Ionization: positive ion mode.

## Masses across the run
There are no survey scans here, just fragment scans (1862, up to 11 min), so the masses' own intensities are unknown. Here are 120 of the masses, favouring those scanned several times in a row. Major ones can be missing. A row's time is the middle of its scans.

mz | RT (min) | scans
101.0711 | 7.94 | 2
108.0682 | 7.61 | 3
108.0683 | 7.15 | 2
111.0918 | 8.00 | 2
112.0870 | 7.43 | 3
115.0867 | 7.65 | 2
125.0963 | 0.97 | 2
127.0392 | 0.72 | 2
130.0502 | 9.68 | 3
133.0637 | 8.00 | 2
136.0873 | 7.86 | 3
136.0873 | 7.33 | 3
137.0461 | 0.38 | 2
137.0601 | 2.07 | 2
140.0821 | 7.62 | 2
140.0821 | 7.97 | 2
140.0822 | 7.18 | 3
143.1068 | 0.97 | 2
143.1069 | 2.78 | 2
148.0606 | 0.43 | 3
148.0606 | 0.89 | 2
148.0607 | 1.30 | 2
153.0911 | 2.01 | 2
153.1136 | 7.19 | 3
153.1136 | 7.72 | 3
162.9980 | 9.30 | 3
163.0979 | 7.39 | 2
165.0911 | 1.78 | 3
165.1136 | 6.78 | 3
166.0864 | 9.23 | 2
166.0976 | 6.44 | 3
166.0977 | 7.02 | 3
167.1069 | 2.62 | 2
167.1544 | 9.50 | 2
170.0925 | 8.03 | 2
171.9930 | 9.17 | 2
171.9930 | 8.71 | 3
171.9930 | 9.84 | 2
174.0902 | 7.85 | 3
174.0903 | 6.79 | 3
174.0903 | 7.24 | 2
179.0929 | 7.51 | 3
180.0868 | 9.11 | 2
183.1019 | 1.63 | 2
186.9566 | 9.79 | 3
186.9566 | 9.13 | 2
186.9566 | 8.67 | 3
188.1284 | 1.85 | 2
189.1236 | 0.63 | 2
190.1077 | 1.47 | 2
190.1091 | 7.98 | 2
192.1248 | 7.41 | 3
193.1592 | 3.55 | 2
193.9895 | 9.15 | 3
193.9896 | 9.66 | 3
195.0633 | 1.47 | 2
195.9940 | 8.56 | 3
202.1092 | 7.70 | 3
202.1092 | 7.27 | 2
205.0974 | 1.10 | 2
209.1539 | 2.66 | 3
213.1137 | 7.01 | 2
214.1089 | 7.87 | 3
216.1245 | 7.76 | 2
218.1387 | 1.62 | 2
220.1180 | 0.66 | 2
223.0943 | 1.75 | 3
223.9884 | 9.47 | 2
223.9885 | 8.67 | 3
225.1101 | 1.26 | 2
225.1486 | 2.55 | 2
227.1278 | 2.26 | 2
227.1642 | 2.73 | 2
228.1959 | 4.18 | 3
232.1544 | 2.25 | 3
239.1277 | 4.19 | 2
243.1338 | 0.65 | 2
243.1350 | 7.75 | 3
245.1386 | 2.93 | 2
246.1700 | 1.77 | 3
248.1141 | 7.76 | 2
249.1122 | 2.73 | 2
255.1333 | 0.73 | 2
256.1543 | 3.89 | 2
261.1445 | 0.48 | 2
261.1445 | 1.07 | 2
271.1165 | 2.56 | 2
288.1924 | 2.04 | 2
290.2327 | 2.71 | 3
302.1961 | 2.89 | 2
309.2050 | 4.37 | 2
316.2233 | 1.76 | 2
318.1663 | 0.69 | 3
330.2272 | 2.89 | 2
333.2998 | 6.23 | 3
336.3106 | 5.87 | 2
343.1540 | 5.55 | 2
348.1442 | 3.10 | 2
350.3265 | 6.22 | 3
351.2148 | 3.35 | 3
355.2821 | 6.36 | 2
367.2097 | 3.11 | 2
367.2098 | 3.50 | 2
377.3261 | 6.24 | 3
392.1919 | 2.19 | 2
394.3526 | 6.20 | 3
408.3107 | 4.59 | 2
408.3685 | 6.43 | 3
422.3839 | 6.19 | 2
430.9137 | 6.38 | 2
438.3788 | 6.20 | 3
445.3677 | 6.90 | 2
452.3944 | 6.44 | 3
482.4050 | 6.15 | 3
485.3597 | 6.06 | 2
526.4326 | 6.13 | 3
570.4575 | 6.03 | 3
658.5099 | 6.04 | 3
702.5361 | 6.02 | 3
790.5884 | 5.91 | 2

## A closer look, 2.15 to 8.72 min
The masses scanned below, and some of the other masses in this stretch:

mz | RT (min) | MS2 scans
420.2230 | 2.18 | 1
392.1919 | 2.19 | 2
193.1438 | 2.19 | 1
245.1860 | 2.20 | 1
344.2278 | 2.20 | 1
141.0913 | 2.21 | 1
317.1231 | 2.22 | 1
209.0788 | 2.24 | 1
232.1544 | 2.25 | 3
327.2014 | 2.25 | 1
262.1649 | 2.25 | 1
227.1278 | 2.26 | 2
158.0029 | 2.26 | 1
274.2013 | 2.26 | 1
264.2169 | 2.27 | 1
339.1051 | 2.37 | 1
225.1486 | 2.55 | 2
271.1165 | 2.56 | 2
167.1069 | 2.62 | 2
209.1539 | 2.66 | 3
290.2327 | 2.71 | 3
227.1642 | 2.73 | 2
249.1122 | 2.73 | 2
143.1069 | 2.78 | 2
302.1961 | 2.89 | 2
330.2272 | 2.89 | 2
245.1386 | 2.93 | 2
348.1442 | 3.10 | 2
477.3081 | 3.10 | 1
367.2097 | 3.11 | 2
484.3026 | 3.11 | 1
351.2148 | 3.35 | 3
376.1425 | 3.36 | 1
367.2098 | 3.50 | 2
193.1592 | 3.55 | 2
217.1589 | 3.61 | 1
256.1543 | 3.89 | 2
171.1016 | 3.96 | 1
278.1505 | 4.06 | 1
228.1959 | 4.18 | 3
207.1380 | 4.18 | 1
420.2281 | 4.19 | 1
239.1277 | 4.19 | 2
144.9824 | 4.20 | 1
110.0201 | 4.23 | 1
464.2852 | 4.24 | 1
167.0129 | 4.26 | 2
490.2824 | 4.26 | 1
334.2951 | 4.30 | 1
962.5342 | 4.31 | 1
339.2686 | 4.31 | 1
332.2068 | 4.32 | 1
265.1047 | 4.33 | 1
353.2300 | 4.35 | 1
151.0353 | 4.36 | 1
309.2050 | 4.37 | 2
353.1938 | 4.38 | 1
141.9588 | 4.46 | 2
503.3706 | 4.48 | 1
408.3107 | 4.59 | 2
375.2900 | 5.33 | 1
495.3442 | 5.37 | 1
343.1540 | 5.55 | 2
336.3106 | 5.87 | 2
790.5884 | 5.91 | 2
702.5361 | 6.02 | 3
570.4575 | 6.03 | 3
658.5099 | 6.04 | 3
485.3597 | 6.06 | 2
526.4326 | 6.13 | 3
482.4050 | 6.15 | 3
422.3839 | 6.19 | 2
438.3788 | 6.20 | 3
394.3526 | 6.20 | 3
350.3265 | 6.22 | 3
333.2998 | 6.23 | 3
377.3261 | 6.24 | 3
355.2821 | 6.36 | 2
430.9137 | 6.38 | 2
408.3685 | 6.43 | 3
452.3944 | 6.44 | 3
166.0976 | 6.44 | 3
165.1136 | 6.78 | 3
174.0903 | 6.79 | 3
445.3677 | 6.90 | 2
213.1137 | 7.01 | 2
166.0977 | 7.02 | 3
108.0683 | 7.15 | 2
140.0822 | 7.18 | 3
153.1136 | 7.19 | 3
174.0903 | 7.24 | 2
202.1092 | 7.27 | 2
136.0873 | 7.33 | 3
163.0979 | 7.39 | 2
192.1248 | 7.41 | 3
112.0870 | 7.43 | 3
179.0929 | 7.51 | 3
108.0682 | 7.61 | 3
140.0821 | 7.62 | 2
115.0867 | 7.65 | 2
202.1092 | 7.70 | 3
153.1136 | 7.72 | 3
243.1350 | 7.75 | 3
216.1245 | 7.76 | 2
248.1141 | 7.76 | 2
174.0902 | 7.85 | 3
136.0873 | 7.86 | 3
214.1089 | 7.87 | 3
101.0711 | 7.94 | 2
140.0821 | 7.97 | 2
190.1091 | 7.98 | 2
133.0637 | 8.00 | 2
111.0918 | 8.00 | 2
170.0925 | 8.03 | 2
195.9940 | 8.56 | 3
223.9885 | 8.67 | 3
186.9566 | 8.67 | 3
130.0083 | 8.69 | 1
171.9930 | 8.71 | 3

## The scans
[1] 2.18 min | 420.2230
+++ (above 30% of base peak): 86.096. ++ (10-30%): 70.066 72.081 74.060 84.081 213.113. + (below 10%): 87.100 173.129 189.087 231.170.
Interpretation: Composition C19H34NO9+; not identified further. A better scan would help confirm this.
Assigned peaks: 213.113: C11H17O4+

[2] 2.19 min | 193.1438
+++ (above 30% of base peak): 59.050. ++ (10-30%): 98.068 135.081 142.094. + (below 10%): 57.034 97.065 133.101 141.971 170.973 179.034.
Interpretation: Tentative composition C9H21O4+. Class: Organooxygen compounds.
Structure candidates for C9H20O4 [M+H]+, most likely first: 2-[2-(2-hydroxypropoxy)propoxy]propan-1-ol, CC(O)COC(C)COC(C)CO 16%; 3-[3-(3-hydroxypropoxy)propoxy]propan-1-ol, OCCCOCCCOCCCO 11%; none of these 73%
Assigned peaks: 57.034: C3H5O+; 59.050: C3H7O+; 97.065: C6H9O+

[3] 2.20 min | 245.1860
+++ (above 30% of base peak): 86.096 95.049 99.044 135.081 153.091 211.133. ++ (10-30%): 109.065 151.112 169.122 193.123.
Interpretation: C12H25N2O3+; most likely C12H24N2O3 as [M+H]+. No structure assigned. Class: Carboxylic acids and derivatives.
Structure candidates for C12H24N2O3 [M+H]+, most likely first: H-Leu-Ile-OH, CCC(C)C(NC(=O)C(N)CC(C)C)C(=O)O 6%; Leucylleucine, CC(C)CC(N)C(=O)NC(CC(C)C)C(=O)O 5%; none of these 89%
Assigned peaks: 86.096: C5H12N+; 95.049: C6H7O+; 99.044: C5H7O2+; 109.065: C7H9O+; 135.081: C9H11O+; 151.112: C10H15O+; 153.091: C9H13O2+; 169.122: C10H17O2+ loss of C2H8N2O

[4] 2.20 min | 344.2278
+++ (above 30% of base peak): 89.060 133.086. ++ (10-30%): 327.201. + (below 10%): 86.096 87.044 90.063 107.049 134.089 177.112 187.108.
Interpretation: [M+NH4]+ of C14H30O8: heptaethylene glycol, OCCOCCOCCOCCOCCOCCOCCO. Class: Organooxygen compounds.
Structure candidates for C14H30O8 [M+NH4]+, most likely first: heptaethylene glycol, OCCOCCOCCOCCOCCOCCOCCO 95%; none of these 5%
Assigned peaks: 89.060: C4H9O2+ (piece *CCOCCO); 107.049: C7H7O+; 133.086: C6H13O3+ (piece *CCOCCOCCO); 177.112: C8H17O4+ (piece *CCOCCOCCOCCO); 327.201: C14H31O8+ loss of NH3

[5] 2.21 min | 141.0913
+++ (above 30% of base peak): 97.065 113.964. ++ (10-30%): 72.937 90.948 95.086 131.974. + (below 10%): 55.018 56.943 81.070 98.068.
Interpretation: Composition C8H13O2+; not identified further. Much of the strong signal is not assigned to this ion.

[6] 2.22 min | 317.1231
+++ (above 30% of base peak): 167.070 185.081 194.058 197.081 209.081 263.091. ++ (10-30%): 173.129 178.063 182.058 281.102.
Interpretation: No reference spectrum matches. Formula: undetermined. Precursor loses 2 H2O to 281.102, 3 H2O to 263.091, C5H8O4 to 185.081.

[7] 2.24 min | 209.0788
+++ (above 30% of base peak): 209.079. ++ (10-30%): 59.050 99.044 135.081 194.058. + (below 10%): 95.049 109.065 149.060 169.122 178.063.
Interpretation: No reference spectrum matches. Formula: undetermined. Fragments with one fitting formula: 109.065 C7H9O+, 99.044 C5H7O2+, 95.049 C6H7O+, 59.050 C3H7O+.

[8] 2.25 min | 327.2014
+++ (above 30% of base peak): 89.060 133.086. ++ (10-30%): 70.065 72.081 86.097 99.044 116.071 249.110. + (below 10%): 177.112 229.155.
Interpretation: Appears at about the same time as scan 4, and the two masses fit one molecule, C14H30O8, as [M+NH4]+ there and [M+H]+ here. Going by this scan only: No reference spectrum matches. Formula: undetermined. Fragments with one fitting formula: 133.086 C6H13O3+, 116.071 C5H10NO2+, 99.044 C5H7O2+, 89.060 C4H9O2+, 86.097 C5H12N+, 72.081 C4H10N+, 70.065 C4H8N+. Often a marker: 133.086 (polyethylene glycol unit), 89.060 (polyethylene glycol unit), 70.065 (proline immonium); isomers are possible.

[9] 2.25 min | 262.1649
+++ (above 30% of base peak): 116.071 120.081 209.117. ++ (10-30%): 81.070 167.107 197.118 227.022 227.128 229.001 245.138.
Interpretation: Tentative composition C12H24NO5+.
Assigned peaks: 81.070: C6H9+; 116.071: C5H10NO2+; 120.081: C8H10N+; 167.107: C10H15O2+; 197.118: C11H17O3+; 209.117: C12H17O3+ loss of 2 H2O + NH3; 227.128: C12H19O4+ loss of H2O + NH3; 245.138: C12H21O5+ loss of NH3

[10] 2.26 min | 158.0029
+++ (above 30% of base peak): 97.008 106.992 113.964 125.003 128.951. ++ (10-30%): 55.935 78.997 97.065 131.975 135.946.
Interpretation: Probably not a sample metabolite as such: iron adduct ion, FeC5H10O2+. A better scan would help confirm this.

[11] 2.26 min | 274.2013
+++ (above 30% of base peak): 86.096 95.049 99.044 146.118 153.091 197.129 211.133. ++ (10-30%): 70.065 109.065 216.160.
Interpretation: Tentative composition C14H28NO4+. A better scan would help confirm this.
Assigned peaks: 70.065: C4H8N+; 86.096: C5H12N+; 95.049: C6H7O+; 99.044: C5H7O2+; 109.065: C7H9O+; 146.118: C7H16NO2+; 211.133: C12H19O3+; 216.160: C11H22NO3+ loss of C3H6O

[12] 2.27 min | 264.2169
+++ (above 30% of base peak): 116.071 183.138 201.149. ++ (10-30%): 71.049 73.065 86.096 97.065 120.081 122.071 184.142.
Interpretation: Tentative composition C13H30NO4+.
Assigned peaks: 71.049: C4H7O+; 73.065: C4H9O+; 97.065: C6H9O+; 183.138: C11H19O2+; 201.149: C11H21O3+

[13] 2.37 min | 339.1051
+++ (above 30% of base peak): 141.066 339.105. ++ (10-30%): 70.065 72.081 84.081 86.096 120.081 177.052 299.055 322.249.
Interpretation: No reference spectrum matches. Formula: undetermined. Precursor loses C6H10O5 to 177.052. Fragments with one fitting formula: 141.066 C6H9N2O2+, 120.081 C8H10N+, 86.096 C5H12N+, 84.081 C5H10N+, 72.081 C4H10N+, 70.065 C4H8N+. Often a marker: 120.081 (phenylalanine immonium), 86.096 (leucine or isoleucine immonium), 84.081 (lysine or pipecolate immonium); isomers are possible.

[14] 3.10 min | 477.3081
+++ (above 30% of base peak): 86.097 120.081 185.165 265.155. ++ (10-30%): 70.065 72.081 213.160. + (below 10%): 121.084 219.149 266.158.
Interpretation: C25H41N4O5+; most likely C25H40N4O5 as [M+H]+. No structure assigned. Class: Polypeptides.
Assigned peaks: 70.065: C4H8N+; 72.081: C4H10N+; 86.097: C5H12N+; 120.081: C8H10N+; 185.165: C10H21N2O+; 213.160: C11H21N2O2+; 219.149: C13H19N2O+; 265.155: C14H21N2O3+

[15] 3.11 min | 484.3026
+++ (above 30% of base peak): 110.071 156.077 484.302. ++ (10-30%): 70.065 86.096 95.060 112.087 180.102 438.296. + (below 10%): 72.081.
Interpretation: Tentative composition C24H42N3O7+.
Assigned peaks: 70.065: C4H8N+; 72.081: C4H10N+; 86.096: C5H12N+; 95.060: C5H7N2+; 110.071: C5H8N3+; 112.087: C5H10N3+; 156.077: C6H10N3O2+; 180.102: C10H14NO2+; 438.296: C23H40N3O5+ loss of CH2O2; 484.302: C24H42N3O7+ precursor

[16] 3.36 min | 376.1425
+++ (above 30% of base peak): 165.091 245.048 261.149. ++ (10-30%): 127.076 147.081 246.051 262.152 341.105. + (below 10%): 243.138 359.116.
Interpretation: [M+NH4]+ of C16H22O7S; best candidate, uncertain: Cc1c(C)c2c(c(C)c1OS(=O)(=O)O)CCC(C)(CCC(=O)O)O2.
Structure candidates for C16H22O7S [M+NH4]+, most likely first: Cc1c(C)c2c(c(C)c1OS(=O)(=O)O)CCC(C)(CCC(=O)O)O2 54%; Cc1c(C)c(OS(=O)(=O)O)c(C)c(CCC2(C)CCC(=O)O2)c1O 14%; none of these 32%
Assigned peaks: 127.076: C7H11O2+; 147.081: C10H11O+; 165.091: C10H13O2+; 245.048: C10H13O5S+; 341.105: C16H21O6S+ loss of H2O + NH3; 359.116: C16H23O7S+ loss of NH3

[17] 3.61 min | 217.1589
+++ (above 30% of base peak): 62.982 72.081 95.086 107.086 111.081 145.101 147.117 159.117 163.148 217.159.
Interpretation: Tentative composition C15H21O+.
Assigned peaks: 95.086: C7H11+; 107.086: C8H11+; 111.081: C7H11O+; 145.101: C11H13+ loss of C4H8O; 147.117: C11H15+ loss of C4H6O; 159.117: C12H15+ loss of C3H6O; 163.148: C12H19+ loss of C3H2O; 217.159: C15H21O+ precursor

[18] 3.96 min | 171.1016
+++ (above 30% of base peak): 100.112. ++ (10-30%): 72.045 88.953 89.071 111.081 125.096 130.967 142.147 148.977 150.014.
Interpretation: Tentative composition C9H15O3+. May be an in-source fragment. Much of the strong signal is not assigned to this ion.

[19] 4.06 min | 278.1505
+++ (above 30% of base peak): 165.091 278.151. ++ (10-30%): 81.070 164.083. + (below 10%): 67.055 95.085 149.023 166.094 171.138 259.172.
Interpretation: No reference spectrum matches. Ranked ion formulas (unconfirmed): C14H20N3O3+ 0.74. Top candidate: [M+H]+ of C14H19N3O3. Under C14H20N3O3+: fragment formulas: 165.091 C10H13O2+, 149.023 C8H5O3+, 95.085 C7H11+, 81.070 C6H9+, 67.055 C5H7+.

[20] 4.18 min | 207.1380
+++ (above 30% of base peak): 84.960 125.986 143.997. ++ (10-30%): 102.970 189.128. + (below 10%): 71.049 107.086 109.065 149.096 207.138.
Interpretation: C13H19O2+; most likely C13H18O2 as [M+H]+. No structure assigned. Much of the strong signal is not assigned to this ion.

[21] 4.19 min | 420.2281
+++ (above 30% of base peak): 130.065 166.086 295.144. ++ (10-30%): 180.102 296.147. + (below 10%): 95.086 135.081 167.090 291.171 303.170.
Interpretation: Tentative composition C25H30N3O3+.
Assigned peaks: 130.065: C9H8N+; 166.086: C9H12NO2+; 180.102: C10H14NO2+; 291.171: C16H23N2O3+; 295.144: C18H19N2O2+; 303.170: C17H23N2O3+

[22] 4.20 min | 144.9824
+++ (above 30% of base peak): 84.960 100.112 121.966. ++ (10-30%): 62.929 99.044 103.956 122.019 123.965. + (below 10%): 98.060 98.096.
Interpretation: Likely inorganic or metal-containing ion. A better scan would help confirm this.

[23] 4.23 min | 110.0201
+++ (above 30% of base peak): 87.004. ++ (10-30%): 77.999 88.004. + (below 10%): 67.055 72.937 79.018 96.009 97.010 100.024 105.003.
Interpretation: Likely inorganic or metal-containing ion. A better scan would help confirm this.

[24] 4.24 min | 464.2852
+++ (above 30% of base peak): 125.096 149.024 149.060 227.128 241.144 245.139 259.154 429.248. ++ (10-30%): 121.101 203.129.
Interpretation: Tentative composition C22H42NO9+.
Assigned peaks: 121.101: C9H13+; 125.096: C8H13O+; 149.024: C8H5O3+; 149.060: C9H9O2+; 203.129: C10H19O4+; 227.128: C12H19O4+; 241.144: C13H21O4+; 245.139: C12H21O5+; 259.154: C13H23O5+; 429.248: C22H37O8+ loss of H2O + NH3

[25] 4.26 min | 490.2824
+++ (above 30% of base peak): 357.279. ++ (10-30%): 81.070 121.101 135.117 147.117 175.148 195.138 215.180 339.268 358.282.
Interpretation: Composition C24H44NO7S+; not identified further.

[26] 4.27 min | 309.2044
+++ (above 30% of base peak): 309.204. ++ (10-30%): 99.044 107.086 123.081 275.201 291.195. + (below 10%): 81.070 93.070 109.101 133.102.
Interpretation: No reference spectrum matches. Formula: undetermined. Precursor loses H2O to 291.195. Fragments with one fitting formula: 133.102 C10H13+, 123.081 C8H11O+, 109.101 C8H13+, 107.086 C8H11+, 99.044 C5H7O2+, 93.070 C7H9+, 81.070 C6H9+.

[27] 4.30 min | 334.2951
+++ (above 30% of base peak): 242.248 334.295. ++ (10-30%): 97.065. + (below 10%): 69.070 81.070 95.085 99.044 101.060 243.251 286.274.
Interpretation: Tentative composition C18H40NO4+.
Assigned peaks: 69.070: C5H9+; 81.070: C6H9+; 95.085: C7H11+; 97.065: C6H9O+; 99.044: C5H7O2+; 101.060: C5H9O2+; 242.248: C15H32NO+ loss of C3H8O3; 286.274: C17H36NO2+ loss of CH4O2; 334.295: C18H40NO4+ precursor

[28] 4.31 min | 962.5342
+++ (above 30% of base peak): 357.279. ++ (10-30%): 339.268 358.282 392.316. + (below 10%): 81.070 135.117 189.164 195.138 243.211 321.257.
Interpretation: [2M+NH4]+ of C24H40O7S; a weak lead is CC(CCC(=O)O)C1CCC2C3CCC4CC(OS(=O)(=O)O)CCC4(C)C3CC(O)C12C or something close to it. This ion alone may not settle the call.
Assigned peaks: 81.070: C6H9+; 135.117: C10H15+; 189.164: C14H21+; 195.138: C12H19O2+; 243.211: C18H27+; 321.257: C24H33+; 339.268: C24H35O+; 357.279: C24H37O2+; 392.316: C24H42NO3+

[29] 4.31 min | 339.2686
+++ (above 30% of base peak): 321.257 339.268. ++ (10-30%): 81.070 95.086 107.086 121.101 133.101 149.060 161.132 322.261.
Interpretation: Tentative composition C24H35O+.
Assigned peaks: 81.070: C6H9+; 95.086: C7H11+; 107.086: C8H11+; 121.101: C9H13+; 133.101: C10H13+; 161.132: C12H17+; 321.257: C24H33+ loss of H2O; 339.268: C24H35O+ precursor

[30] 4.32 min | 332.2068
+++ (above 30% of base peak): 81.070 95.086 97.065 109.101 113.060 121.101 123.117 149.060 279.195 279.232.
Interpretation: C16H30NO6+; most likely C16H26O6 as [M+NH4]+. No structure assigned. A better scan would help confirm this.
Assigned peaks: 81.070: C6H9+; 95.086: C7H11+; 97.065: C6H9O+; 109.101: C8H13+; 113.060: C6H9O2+; 121.101: C9H13+; 123.117: C9H15+; 149.060: C9H9O2+

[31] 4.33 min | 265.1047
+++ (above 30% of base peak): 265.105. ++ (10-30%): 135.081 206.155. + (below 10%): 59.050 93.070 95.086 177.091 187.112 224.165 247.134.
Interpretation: Tentative composition C12H18NaO5+.
Structure candidates for C12H18O5 [M+Na]+, most likely first: diethyl 2-oxaspiro[3.3]heptane-6,6-dicarboxylate, CCOC(=O)C1(C(=O)OCC)CC2(COC2)C1 6%; CC(=O)OC1(OC(C)=O)CCCC2(C)OC21C 4%; none of these 90%
Assigned peaks: 59.050: C3H7O+; 93.070: C7H9+; 95.086: C7H11+; 135.081: C9H11O+; 177.091: C11H13O2+; 265.105: C12H18NaO5+ precursor

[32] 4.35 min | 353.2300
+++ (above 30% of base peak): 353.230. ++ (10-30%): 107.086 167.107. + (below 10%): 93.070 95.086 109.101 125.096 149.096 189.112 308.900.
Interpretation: C18H34NaO5+; most likely C18H34O5 as [M+Na]+. No structure assigned. A better scan would help confirm this.
Assigned peaks: 93.070: C7H9+; 95.086: C7H11+; 107.086: C8H11+; 109.101: C8H13+; 125.096: C8H13O+; 149.096: C10H13O+; 167.107: C10H15O2+; 189.112: C9H17O4+; 353.230: C18H34NaO5+ precursor

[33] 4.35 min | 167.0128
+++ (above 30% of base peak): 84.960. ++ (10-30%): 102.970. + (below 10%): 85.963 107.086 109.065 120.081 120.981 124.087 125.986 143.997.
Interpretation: Probably not a sample metabolite as such: calcium adduct ion, CaC5H7N2O2+.

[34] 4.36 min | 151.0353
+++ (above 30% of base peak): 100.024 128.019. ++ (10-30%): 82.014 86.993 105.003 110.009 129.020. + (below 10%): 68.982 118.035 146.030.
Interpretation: Probably not a sample metabolite as such: magnesium adduct ion, MgC5H7N2O2+.

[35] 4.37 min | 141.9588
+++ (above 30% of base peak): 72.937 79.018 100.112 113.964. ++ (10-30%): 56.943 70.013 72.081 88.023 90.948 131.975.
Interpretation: Probably not a sample metabolite as such: iron adduct ion, FeC3H4NO2+.

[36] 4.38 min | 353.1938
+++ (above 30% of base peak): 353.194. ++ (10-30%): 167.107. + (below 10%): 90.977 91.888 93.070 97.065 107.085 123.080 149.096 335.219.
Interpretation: Tentative composition C17H30NaO6+. This ion alone may not settle the call.
Assigned peaks: 93.070: C7H9+; 97.065: C6H9O+; 107.085: C8H11+; 123.080: C8H11O+; 149.096: C10H13O+; 167.107: C10H15O2+; 353.194: C17H30NaO6+ precursor

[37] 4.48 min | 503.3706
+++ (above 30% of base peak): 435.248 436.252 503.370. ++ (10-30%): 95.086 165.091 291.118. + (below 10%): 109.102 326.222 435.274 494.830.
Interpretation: Tentative composition C29H52NaO5+. The call may need more than this one scan. Much of the strong signal is not assigned to this ion.

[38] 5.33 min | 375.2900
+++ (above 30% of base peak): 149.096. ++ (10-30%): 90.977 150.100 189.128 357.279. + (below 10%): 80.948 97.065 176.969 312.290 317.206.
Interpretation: C24H39O3+; most likely C24H38O3 as [M+H]+. No structure assigned.
Assigned peaks: 97.065: C6H9O+; 149.096: C10H13O+; 189.128: C13H17O+; 357.279: C24H37O2+ loss of H2O

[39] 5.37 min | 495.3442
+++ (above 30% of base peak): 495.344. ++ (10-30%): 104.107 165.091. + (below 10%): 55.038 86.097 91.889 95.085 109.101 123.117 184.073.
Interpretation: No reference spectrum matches. Formula: undetermined. Fragments with one fitting formula: 123.117 C9H15+, 109.101 C8H13+, 104.107 C5H14NO+, 95.085 C7H11+, 86.097 C5H12N+. Often a marker: 104.107 (choline); isomers are possible.

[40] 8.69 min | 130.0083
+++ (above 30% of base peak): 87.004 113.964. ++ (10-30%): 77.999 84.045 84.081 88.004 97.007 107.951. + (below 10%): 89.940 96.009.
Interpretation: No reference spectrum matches. Formula: undetermined.

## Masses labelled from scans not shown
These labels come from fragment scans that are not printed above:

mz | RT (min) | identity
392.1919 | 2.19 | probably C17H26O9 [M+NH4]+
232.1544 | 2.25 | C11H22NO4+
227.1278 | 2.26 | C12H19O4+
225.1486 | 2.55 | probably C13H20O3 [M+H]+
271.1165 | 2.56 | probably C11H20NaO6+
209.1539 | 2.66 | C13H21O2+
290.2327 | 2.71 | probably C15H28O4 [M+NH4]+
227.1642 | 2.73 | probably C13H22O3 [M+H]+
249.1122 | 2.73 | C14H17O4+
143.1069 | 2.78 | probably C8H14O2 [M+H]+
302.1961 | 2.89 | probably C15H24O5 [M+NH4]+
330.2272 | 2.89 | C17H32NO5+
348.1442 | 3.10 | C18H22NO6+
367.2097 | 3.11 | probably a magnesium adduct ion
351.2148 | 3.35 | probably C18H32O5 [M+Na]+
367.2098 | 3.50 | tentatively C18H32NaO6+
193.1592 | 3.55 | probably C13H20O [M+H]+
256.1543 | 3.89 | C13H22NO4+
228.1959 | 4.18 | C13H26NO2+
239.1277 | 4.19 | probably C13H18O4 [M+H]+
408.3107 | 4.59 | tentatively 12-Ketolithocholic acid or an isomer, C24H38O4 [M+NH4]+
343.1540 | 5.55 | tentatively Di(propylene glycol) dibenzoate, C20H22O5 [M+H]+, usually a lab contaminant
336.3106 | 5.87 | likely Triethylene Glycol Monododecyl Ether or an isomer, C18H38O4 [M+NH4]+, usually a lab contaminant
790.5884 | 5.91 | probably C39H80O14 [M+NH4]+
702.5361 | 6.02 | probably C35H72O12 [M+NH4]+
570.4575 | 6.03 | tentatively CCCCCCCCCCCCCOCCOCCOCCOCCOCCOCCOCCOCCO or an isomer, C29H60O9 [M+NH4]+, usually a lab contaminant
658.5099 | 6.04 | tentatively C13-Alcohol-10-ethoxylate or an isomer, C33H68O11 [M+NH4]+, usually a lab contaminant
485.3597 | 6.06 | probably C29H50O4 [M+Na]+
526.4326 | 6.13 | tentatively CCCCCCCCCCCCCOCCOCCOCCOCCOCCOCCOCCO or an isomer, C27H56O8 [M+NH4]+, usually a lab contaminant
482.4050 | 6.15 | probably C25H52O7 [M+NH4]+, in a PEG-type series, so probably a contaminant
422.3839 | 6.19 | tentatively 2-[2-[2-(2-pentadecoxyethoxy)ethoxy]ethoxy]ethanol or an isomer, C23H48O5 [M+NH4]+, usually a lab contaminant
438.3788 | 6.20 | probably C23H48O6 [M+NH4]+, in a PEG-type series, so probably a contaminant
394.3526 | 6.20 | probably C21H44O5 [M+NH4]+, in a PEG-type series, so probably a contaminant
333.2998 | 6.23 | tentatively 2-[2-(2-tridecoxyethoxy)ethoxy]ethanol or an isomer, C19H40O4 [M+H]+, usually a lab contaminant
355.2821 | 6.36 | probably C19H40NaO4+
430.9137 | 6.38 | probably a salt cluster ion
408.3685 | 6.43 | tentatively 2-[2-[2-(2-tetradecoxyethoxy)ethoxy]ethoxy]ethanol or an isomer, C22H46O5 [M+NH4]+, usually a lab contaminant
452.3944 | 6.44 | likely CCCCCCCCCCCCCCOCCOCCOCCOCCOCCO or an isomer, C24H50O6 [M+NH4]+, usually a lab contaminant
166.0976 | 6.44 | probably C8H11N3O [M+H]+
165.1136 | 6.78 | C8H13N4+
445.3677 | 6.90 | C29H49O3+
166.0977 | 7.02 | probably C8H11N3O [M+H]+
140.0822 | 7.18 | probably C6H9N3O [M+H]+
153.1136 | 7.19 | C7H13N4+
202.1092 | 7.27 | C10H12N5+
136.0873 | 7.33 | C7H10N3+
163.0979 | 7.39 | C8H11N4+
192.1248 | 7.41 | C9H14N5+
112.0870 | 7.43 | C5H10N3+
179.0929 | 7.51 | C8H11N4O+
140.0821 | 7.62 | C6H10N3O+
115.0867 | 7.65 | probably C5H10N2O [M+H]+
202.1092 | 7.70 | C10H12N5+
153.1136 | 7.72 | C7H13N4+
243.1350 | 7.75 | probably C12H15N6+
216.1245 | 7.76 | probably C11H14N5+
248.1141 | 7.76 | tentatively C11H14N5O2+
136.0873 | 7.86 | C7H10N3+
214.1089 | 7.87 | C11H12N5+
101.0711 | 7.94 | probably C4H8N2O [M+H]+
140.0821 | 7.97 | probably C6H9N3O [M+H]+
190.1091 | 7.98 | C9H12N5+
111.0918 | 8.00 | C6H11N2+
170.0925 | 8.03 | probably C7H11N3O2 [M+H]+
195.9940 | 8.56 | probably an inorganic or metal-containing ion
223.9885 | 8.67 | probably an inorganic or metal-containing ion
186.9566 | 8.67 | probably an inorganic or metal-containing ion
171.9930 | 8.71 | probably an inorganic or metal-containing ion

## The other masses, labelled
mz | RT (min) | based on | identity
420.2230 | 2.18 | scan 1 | probably C19H34NO9+
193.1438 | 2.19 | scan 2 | tentatively C9H21O4+
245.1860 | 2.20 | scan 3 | probably C12H24N2O3 [M+H]+
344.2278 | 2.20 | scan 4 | heptaethylene glycol, C14H30O8 [M+NH4]+, usually a lab contaminant
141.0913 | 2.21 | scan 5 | probably C8H13O2+ (the spectrum may be mixed)
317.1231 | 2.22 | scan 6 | unassigned
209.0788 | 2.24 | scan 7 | unassigned
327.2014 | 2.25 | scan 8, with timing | probably [M+H]+ of the molecule that gives 344.2278 (heptaethylene glycol), usually a lab contaminant
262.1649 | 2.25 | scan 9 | tentatively C12H24NO5+
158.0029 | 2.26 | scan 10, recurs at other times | probably an iron adduct ion (perhaps background, or a peak's tail)
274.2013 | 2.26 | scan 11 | tentatively C14H28NO4+
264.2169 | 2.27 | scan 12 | tentatively C13H30NO4+
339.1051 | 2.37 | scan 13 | unassigned
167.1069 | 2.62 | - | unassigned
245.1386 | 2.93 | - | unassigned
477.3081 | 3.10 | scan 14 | probably C25H40N4O5 [M+H]+
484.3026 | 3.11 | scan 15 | tentatively C24H42N3O7+
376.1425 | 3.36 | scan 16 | tentatively Cc1c(C)c2c(c(C)c1OS(=O)(=O)O)CCC(C)(CCC(=O)O)O2, C16H22O7S [M+NH4]+
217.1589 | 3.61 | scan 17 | tentatively C15H21O+
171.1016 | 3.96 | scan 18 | tentatively C9H15O3+ (the spectrum may be mixed)
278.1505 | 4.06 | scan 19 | unassigned
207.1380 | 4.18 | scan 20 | probably C13H18O2 [M+H]+ (the spectrum may be mixed)
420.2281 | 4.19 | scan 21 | tentatively C25H30N3O3+
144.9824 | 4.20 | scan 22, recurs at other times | probably an inorganic or metal-containing ion (perhaps background, or a peak's tail)
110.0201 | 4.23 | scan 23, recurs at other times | probably an inorganic or metal-containing ion (perhaps background, or a peak's tail)
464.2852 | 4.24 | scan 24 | tentatively C22H42NO9+
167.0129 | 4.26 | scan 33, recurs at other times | probably a calcium adduct ion (perhaps background, or a peak's tail)
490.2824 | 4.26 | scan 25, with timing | probably [M+NH4]+ of the molecule that gives 962.5342 (C24H40O7S)
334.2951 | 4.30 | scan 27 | tentatively C18H40NO4+
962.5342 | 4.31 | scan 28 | tentatively CC(CCC(=O)O)C1CCC2C3CCC4CC(OS(=O)(=O)O)CCC4(C)C3CC(O)C12C or an isomer, C24H40O7S [2M+NH4]+
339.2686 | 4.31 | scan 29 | tentatively C24H35O+
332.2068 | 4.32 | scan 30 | probably C16H26O6 [M+NH4]+
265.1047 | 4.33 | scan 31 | tentatively C12H18NaO5+
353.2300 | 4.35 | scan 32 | probably C18H34O5 [M+Na]+
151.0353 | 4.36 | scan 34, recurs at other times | probably a magnesium adduct ion (perhaps background, or a peak's tail)
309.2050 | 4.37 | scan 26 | unassigned
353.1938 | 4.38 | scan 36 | tentatively C17H30NaO6+
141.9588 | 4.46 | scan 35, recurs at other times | probably an iron adduct ion (perhaps background, or a peak's tail)
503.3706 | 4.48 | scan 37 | tentatively C29H52NaO5+ (the spectrum may be mixed)
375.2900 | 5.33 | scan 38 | probably C24H38O3 [M+H]+
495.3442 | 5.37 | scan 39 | unassigned
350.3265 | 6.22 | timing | probably [M+NH4]+ of the molecule that gives 333.2998 (tentatively 2-[2-(2-tridecoxyethoxy)ethoxy]ethanol or an isomer), usually a lab contaminant
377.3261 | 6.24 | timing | probably [M+H]+ of the molecule that gives 394.3526 (C21H44O5), in a PEG-type series, so probably a contaminant
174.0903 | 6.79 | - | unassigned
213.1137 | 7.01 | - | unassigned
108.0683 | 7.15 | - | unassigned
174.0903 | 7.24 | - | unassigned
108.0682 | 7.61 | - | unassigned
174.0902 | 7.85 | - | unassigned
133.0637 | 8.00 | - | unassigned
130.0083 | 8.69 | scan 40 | unassigned

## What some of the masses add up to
- At 2.20 min, 2 masses probably come from one molecule, heptaethylene glycol (C14H30O8), usually a lab contaminant: 344.2278 [M+NH4]+ and 327.2014 [M+H]+.
- At 4.31 min, 2 masses probably come from one molecule, tentatively CC(CCC(=O)O)C1CCC2C3CCC4CC(OS(=O)(=O)O)CCC4(C)C3CC(O)C12C or an isomer (C24H40O7S): 962.5342 [2M+NH4]+ and 490.2824 [M+NH4]+.
- At 6.20 min, 2 masses probably come from one molecule, C21H44O5, in a PEG-type series, so probably a contaminant: 394.3526 [M+NH4]+ and 377.3261 [M+H]+.
- At 6.23 min, 2 masses probably come from one molecule, tentatively 2-[2-(2-tridecoxyethoxy)ethoxy]ethanol or an isomer (C19H40O4), usually a lab contaminant: 333.2998 [M+H]+ and 350.3265 [M+NH4]+.